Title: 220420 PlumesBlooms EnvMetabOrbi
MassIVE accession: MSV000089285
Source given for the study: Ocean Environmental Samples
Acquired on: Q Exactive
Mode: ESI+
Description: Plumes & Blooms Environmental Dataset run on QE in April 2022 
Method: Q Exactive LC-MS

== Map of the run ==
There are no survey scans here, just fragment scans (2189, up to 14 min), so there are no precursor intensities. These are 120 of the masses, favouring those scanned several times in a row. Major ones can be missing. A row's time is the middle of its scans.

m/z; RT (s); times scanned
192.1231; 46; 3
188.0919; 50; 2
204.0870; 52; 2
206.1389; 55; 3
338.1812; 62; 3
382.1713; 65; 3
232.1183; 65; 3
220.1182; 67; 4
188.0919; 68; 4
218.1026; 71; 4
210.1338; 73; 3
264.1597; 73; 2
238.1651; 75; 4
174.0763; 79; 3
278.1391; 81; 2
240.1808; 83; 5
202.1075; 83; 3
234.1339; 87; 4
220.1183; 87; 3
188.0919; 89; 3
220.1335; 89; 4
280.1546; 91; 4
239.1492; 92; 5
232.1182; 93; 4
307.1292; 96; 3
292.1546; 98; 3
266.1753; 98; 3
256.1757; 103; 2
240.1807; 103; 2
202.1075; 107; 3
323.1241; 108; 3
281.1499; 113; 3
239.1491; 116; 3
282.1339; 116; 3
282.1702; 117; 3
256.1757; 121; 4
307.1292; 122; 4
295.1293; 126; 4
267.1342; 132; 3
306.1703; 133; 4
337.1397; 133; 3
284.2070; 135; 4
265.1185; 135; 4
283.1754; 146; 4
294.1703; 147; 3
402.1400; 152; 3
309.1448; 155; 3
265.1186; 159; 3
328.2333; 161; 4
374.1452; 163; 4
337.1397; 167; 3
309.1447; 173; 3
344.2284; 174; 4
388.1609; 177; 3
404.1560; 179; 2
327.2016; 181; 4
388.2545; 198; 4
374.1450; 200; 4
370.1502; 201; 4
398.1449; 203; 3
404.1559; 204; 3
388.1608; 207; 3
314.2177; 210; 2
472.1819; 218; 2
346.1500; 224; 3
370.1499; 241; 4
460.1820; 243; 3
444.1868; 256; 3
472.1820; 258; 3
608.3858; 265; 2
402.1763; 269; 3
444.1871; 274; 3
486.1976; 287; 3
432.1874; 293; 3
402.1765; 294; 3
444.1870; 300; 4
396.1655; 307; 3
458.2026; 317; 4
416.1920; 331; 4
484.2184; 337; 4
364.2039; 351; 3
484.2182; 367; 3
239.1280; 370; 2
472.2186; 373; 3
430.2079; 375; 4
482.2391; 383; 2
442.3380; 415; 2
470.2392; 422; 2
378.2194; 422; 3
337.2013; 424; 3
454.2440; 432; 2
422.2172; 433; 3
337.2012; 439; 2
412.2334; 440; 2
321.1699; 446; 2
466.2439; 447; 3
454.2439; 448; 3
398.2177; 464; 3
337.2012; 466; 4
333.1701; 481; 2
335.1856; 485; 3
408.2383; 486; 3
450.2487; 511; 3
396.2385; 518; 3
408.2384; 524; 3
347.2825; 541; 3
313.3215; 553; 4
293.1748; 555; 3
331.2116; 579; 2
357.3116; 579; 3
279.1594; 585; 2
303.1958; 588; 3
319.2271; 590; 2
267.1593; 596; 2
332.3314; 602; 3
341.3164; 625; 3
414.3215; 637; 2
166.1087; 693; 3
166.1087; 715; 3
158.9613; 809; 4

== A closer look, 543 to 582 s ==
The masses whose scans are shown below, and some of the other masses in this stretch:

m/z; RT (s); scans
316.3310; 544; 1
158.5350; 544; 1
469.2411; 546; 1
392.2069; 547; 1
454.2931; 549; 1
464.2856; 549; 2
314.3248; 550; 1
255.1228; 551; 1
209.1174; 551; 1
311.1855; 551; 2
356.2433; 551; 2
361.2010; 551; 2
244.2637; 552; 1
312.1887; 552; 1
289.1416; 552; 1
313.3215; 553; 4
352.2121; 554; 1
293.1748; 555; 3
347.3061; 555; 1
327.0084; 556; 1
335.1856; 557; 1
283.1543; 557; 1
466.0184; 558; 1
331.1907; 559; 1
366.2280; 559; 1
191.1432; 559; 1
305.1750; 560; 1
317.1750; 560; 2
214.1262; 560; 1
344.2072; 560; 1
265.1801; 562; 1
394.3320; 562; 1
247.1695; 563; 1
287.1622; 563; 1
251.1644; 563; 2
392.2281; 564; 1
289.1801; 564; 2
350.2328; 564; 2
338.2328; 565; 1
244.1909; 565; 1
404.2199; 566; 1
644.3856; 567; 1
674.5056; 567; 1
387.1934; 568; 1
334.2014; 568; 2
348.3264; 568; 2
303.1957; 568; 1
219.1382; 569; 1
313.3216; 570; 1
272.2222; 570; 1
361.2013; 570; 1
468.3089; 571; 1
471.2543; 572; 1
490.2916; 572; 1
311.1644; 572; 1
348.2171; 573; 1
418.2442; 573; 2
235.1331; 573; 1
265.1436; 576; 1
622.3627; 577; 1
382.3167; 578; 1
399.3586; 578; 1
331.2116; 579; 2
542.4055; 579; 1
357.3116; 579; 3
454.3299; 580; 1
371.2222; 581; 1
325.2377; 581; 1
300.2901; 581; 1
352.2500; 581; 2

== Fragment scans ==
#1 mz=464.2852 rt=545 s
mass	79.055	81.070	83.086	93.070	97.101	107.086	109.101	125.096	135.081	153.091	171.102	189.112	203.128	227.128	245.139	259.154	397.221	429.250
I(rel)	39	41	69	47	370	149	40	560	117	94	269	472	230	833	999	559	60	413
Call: Likely formula C22H38O9 ([M+NH4]+, ion C22H42NO9+).
Ranked candidates for C22H38O9 [M+NH4]+: COC(=O)CCCCCCCC(=O)OCC(O)COC(=O)CCCCCCCC(=O)O (in silico): 0.05; COC(=O)CCCCCCCC(=O)OC(CO)COC(=O)CCCCCCCC(=O)O (in silico): 0.04; COC(=O)CCCCCCCC(=O)OCC(CO)OC(=O)CCCCCCCC(=O)O (in silico): 0.04; not listed: 0.87

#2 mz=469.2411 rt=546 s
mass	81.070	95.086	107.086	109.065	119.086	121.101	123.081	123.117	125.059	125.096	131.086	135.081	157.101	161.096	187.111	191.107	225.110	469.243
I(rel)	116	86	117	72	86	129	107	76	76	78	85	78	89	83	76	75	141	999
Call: Elutes with scan 1, and together they fit one molecule, C22H38O9, as [M+NH4]+ there and [M+Na]+ here. So this ion is probably C22H38NaO9+.

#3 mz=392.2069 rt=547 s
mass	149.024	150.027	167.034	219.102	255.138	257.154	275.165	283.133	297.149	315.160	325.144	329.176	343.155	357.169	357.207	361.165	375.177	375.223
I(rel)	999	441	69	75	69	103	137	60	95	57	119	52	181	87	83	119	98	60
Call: Peaks explained: 343.155 C20H23O5+, 275.165 C17H23O3+, 149.024 C8H5O3+. Likely formula C21H26O6 ([M+NH4]+, ion C21H30NO6+).

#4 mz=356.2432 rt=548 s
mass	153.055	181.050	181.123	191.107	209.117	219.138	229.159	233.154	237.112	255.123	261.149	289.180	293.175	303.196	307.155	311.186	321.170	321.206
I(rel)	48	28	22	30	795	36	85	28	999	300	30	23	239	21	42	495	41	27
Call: Precursor loses C2H7N to 311.186. Fragment formulas: 311.186 C17H27O5+, 293.175 C17H25O4+, 255.123 C13H19O5+, 229.159 C16H21O+, 209.117 C12H17O3+, 153.055 C8H9O3+. Likely formula C19H30O5 ([M+NH4]+, ion C19H34NO5+).

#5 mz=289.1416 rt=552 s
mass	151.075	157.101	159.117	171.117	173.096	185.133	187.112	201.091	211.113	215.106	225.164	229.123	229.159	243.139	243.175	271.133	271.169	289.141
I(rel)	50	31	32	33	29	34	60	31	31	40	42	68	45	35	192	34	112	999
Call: Fragment formulas: 229.123 C15H17O2+, 215.106 C14H15O2+, 187.112 C13H15O+, 185.133 C14H17+, 171.117 C13H15+, 151.075 C9H11O2+. Likely formula C15H22O4 ([M+Na]+, ion C15H22NaO4+).

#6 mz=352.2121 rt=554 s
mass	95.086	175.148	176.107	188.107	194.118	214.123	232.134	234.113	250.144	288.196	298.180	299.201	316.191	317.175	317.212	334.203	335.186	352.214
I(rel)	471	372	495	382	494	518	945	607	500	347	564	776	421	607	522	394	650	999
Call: Precursor loses NH3 to 335.186, H2O + NH3 to 317.175, 2 H2O to 316.191, 3 H2O to 298.180. Peaks explained: 335.186 C19H27O5+, 232.134 C14H18NO2+. Likely formula C19H29NO5 ([M+H]+, ion C19H30NO5+).

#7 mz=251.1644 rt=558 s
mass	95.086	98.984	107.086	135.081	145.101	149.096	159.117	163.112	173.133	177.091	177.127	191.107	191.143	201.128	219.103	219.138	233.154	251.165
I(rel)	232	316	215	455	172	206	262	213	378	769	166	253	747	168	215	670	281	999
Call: Assigned product ions: 233.154 C15H21O2+, 219.138 C14H19O2+, 191.143 C13H19O+, 177.091 C11H13O2+, 173.133 C13H17+, 135.081 C9H11O+. Likely formula C15H22O3 ([M+H]+, ion C15H23O3+).

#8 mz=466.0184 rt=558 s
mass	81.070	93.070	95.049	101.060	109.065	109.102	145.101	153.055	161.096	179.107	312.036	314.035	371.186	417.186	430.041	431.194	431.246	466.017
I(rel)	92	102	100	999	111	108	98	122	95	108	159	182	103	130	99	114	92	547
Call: Fragments with one fitting formula: 153.055 C8H9O3+, 109.102 C8H13+, 109.065 C7H9O+, 101.060 C5H9O2+, 93.070 C7H9+. Formula: undetermined. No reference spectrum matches.

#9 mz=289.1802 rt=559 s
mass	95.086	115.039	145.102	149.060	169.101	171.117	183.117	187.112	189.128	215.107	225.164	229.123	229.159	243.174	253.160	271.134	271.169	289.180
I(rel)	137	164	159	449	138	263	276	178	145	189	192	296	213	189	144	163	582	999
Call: Fragment formulas: 271.169 C18H23O2+, 229.123 C15H17O2+, 183.117 C14H15+, 149.060 C9H9O2+. The ion is C18H25O3+.

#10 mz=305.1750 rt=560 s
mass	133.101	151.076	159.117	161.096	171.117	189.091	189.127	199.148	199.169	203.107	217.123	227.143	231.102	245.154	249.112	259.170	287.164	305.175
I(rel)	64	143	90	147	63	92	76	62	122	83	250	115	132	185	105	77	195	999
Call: Peaks explained: 287.164 C18H23O3+, 245.154 C16H21O2+, 217.123 C14H17O2+. The ion is C18H25O4+.

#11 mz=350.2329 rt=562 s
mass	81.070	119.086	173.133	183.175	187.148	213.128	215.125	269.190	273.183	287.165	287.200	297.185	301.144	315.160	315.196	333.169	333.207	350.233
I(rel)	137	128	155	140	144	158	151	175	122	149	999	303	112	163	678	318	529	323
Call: Fragments: 333.207 C20H29O4+, 315.196 C20H27O3+, 287.200 C19H27O2+. Likely formula C20H28O4 ([M+NH4]+, ion C20H32NO4+).

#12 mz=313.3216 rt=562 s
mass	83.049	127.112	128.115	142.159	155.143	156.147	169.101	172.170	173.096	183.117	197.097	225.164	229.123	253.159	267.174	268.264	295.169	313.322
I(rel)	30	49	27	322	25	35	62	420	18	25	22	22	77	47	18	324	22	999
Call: Likely formula C19H40N2O ([M+H]+, ion C19H41N2O+).

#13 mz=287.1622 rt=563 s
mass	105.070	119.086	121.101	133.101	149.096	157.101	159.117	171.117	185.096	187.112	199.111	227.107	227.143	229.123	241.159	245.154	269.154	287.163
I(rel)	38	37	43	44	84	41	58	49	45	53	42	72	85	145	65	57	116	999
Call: Assigned ions: 245.154 C16H21O2+, 227.143 C16H19O+, 159.117 C12H15+, 149.096 C10H13O+. Likely formula C16H24O3 ([M+Na]+, ion C16H24NaO3+).

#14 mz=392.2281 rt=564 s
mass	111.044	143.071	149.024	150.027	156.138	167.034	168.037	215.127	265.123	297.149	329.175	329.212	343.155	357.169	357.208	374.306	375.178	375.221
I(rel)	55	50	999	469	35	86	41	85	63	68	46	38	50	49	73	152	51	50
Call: Peaks explained: 215.127 C11H19O4+, 167.034 C8H7O4+, 149.024 C8H5O3+, 143.071 C7H11O3+, 111.044 C6H7O2+. Tentative composition C18H34NO8+.

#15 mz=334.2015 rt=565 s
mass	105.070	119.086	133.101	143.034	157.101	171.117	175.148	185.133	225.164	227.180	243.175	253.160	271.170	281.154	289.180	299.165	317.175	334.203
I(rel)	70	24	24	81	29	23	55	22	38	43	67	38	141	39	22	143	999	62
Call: Peaks explained: 317.175 C19H25O4+, 299.165 C19H23O3+. Likely formula C19H24O4 ([M+NH4]+, ion C19H28NO4+).

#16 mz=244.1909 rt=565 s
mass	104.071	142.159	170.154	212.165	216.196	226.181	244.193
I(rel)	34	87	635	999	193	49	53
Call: Peaks explained: 212.165 C12H22NO2+, 170.154 C10H20NO+. Likely formula C13H25NO3 ([M+H]+, ion C13H26NO3+).
Ranked candidates for C13H25NO3 [M+H]+: CCCCCCCCN(C=O)CCC(=O)OC (in silico): 0.14; not listed: 0.86

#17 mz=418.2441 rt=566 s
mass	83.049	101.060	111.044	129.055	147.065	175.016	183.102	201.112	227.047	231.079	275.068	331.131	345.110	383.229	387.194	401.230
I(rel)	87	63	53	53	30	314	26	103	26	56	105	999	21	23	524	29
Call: The ion is C20H36NO8+. This scan alone may not settle the call. Some main peaks are unassigned, so the spectrum may be mixed.

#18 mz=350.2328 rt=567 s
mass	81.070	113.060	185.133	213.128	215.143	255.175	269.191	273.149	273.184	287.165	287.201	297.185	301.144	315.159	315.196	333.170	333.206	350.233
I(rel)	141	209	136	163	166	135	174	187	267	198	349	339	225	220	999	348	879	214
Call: Assigned product ions: 333.206 C20H29O4+, 315.196 C20H27O3+, 287.201 C19H27O2+. The ion is C20H32NO4+.

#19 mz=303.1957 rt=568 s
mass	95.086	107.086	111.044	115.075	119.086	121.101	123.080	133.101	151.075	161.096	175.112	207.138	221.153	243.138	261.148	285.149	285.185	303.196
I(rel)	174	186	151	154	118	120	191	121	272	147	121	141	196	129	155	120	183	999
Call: Fragment formulas: 221.153 C14H21O2+, 151.075 C9H11O2+, 123.080 C8H11O+, 107.086 C8H11+. The ion is C19H27O3+.

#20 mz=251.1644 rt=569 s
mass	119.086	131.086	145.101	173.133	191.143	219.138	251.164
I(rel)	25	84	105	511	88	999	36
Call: Fragments: 219.138 C14H19O2+, 191.143 C13H19O+, 173.133 C13H17+, 145.101 C11H13+, 131.086 C10H11+. The ion is C15H23O3+.

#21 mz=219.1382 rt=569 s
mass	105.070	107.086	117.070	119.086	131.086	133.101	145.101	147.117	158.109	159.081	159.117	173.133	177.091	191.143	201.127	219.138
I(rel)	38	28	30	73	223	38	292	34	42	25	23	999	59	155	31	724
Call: Assigned ions: 191.143 C13H19O+, 173.133 C13H17+, 145.101 C11H13+, 131.086 C10H11+. The ion is C14H19O2+.

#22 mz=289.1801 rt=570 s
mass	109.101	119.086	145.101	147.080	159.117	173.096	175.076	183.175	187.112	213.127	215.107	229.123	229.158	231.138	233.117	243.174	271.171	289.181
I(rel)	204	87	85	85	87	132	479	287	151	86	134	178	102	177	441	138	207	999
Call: Fragment formulas: 233.117 C14H17O3+, 175.076 C11H11O2+. The ion is C18H25O3+.

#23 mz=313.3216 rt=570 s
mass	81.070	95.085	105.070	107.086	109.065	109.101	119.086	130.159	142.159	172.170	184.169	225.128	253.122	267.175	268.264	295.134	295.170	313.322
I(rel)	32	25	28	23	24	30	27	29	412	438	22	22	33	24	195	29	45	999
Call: Peaks explained: 268.264 C17H34NO+, 172.170 C10H22NO+, 142.159 C9H20N+, 81.070 C6H9+. Likely formula C19H40N2O ([M+H]+, ion C19H41N2O+).

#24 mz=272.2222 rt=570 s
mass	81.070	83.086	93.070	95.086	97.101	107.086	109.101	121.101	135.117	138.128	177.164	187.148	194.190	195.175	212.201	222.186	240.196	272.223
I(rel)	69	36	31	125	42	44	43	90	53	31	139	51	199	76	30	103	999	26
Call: Fragment formulas: 240.196 C14H26NO2+, 194.190 C13H24N+, 177.164 C13H21+, 95.086 C7H11+. The ion is C15H30NO3+.

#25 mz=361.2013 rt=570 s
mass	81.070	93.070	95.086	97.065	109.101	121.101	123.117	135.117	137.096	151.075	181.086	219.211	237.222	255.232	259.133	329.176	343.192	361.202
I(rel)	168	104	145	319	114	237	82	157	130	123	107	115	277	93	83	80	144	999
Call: Fragments: 121.101 C9H13+, 97.065 C6H9O+. The ion is C21H29O5+.

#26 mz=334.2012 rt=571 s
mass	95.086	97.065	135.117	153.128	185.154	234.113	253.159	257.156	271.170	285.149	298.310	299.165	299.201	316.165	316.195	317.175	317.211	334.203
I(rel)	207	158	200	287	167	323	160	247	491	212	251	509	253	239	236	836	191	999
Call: Fragment formulas: 317.175 C19H25O4+, 299.165 C19H23O3+, 271.170 C18H23O2+, 234.113 C13H16NO3+. The ion is C19H28NO4+.

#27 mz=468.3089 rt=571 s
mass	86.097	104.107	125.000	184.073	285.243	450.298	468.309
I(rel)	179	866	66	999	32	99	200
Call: Fragments: 184.073 C5H15NO4P+, 104.107 C5H14NO+, 86.097 C5H12N+. lysophosphatidylcholine; LPC 14:0; C22H46NO7P; [M+H]+.

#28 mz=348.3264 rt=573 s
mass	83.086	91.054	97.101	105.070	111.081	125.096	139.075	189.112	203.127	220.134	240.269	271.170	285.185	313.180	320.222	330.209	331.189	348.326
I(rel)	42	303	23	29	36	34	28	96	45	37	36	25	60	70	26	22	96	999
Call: Assigned product ions: 240.269 C16H34N+, 111.081 C7H11O+, 91.054 C7H7+, 83.086 C6H11+. Tentative composition C23H42NO+.

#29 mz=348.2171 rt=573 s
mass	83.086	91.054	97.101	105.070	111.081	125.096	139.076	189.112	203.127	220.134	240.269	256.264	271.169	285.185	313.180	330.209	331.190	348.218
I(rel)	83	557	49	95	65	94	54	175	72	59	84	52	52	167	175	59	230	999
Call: Assigned product ions: 313.180 C20H25O3+, 91.054 C7H7+. The ion is C20H30NO4+.

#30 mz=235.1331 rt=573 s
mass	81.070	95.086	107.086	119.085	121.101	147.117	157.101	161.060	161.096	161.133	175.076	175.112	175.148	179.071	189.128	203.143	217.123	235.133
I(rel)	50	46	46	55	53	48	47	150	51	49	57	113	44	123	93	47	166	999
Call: Assigned product ions: 217.123 C14H17O2+, 189.128 C13H17O+, 179.071 C10H11O3+, 175.112 C12H15O+, 175.076 C11H11O2+, 161.060 C10H9O2+. Likely formula C14H18O3 ([M+H]+, ion C14H19O3+).

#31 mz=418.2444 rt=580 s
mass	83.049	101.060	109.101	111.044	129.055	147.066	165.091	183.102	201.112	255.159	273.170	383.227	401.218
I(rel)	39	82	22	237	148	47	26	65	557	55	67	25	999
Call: Fragments: 401.218 C20H33O8+, 273.170 C14H25O5+, 201.112 C10H17O4+, 129.055 C6H9O3+, 111.044 C6H7O2+, 101.060 C5H9O2+. The ion is C20H36NO8+.

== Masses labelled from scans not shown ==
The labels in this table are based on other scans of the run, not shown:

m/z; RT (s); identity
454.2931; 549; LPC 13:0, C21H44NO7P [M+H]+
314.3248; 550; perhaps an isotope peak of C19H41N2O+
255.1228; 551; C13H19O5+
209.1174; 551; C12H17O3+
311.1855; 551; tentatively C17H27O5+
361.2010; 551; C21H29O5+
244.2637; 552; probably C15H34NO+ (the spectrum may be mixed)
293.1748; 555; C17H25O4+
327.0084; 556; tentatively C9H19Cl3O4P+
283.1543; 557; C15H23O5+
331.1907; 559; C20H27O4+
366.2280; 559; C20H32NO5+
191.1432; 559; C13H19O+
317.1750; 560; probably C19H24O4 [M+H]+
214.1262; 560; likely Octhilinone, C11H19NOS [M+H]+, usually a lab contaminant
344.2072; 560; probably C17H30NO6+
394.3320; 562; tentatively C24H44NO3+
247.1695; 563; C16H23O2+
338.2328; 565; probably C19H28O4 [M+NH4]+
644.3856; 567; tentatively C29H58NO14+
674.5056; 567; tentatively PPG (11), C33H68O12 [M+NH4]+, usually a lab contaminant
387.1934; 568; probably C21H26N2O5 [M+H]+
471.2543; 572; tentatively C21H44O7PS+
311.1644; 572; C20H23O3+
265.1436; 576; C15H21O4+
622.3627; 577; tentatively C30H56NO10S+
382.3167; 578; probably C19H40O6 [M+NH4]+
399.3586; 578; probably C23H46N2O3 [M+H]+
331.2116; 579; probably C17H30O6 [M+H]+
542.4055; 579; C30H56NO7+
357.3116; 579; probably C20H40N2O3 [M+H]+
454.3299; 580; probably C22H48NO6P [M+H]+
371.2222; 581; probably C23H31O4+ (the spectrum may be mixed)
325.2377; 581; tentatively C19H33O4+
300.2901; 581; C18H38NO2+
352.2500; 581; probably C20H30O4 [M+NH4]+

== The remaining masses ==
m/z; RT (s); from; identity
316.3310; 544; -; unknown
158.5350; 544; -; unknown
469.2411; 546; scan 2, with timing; probably [M+Na]+ of the molecule that gives 464.2856 (C22H38O9)
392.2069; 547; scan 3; probably C21H26O6 [M+NH4]+
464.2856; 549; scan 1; probably C22H38O9 [M+NH4]+
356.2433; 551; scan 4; probably C19H30O5 [M+NH4]+
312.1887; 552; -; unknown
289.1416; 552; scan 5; probably C15H22O4 [M+Na]+
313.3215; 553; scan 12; probably C19H40N2O [M+H]+
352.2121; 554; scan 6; probably C19H29NO5 [M+H]+
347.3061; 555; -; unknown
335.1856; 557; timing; probably [M+H-NH3]+ of the molecule that gives 352.2121 (C19H29NO5)
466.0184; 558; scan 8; unknown
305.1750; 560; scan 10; C18H25O4+
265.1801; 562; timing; probably [M+H]+ of the molecule that gives 287.1622 (C16H24O3)
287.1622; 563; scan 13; probably C16H24O3 [M+Na]+
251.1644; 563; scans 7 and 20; probably C15H22O3 [M+H]+
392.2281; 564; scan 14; tentatively C18H34NO8+
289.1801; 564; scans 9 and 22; C18H25O3+
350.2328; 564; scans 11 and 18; probably C20H28O4 [M+NH4]+
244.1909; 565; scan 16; probably C13H25NO3 [M+H]+
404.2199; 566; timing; probably [M+NH4]+ of the molecule that gives 387.1934 (C21H26N2O5)
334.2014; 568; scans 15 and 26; probably C19H24O4 [M+NH4]+
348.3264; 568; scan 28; tentatively C23H42NO+
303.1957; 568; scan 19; C19H27O3+
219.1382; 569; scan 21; C14H19O2+
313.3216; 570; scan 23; probably C19H40N2O [M+H]+
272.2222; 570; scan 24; C15H30NO3+
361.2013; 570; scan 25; C21H29O5+
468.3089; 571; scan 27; LPC 14:0, C22H46NO7P [M+H]+
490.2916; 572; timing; probably [M+Na]+ of the molecule that gives 468.3089 (LPC 14:0)
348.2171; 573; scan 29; C20H30NO4+
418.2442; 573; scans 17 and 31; probably C20H36NO8+ (the spectrum may be mixed)
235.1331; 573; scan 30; probably C14H18O3 [M+H]+

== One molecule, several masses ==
- At 549 s, 2 masses probably come from one molecule, C22H38O9: 464.2856 [M+NH4]+ and 469.2411 [M+Na]+.
- At 554 s, 2 masses probably come from one molecule, C19H29NO5: 352.2121 [M+H]+ and 335.1856 [M+H-NH3]+.
- At 563 s, 2 masses probably come from one molecule, C16H24O3: 287.1622 [M+Na]+ and 265.1801 [M+H]+.
- At 568 s, 2 masses probably come from one molecule, C21H26N2O5: 387.1934 [M+H]+ and 404.2199 [M+NH4]+.
- At 571 s, 2 masses probably come from one molecule, LPC 14:0 (C22H46NO7P): 468.3089 [M+H]+ and 490.2916 [M+Na]+.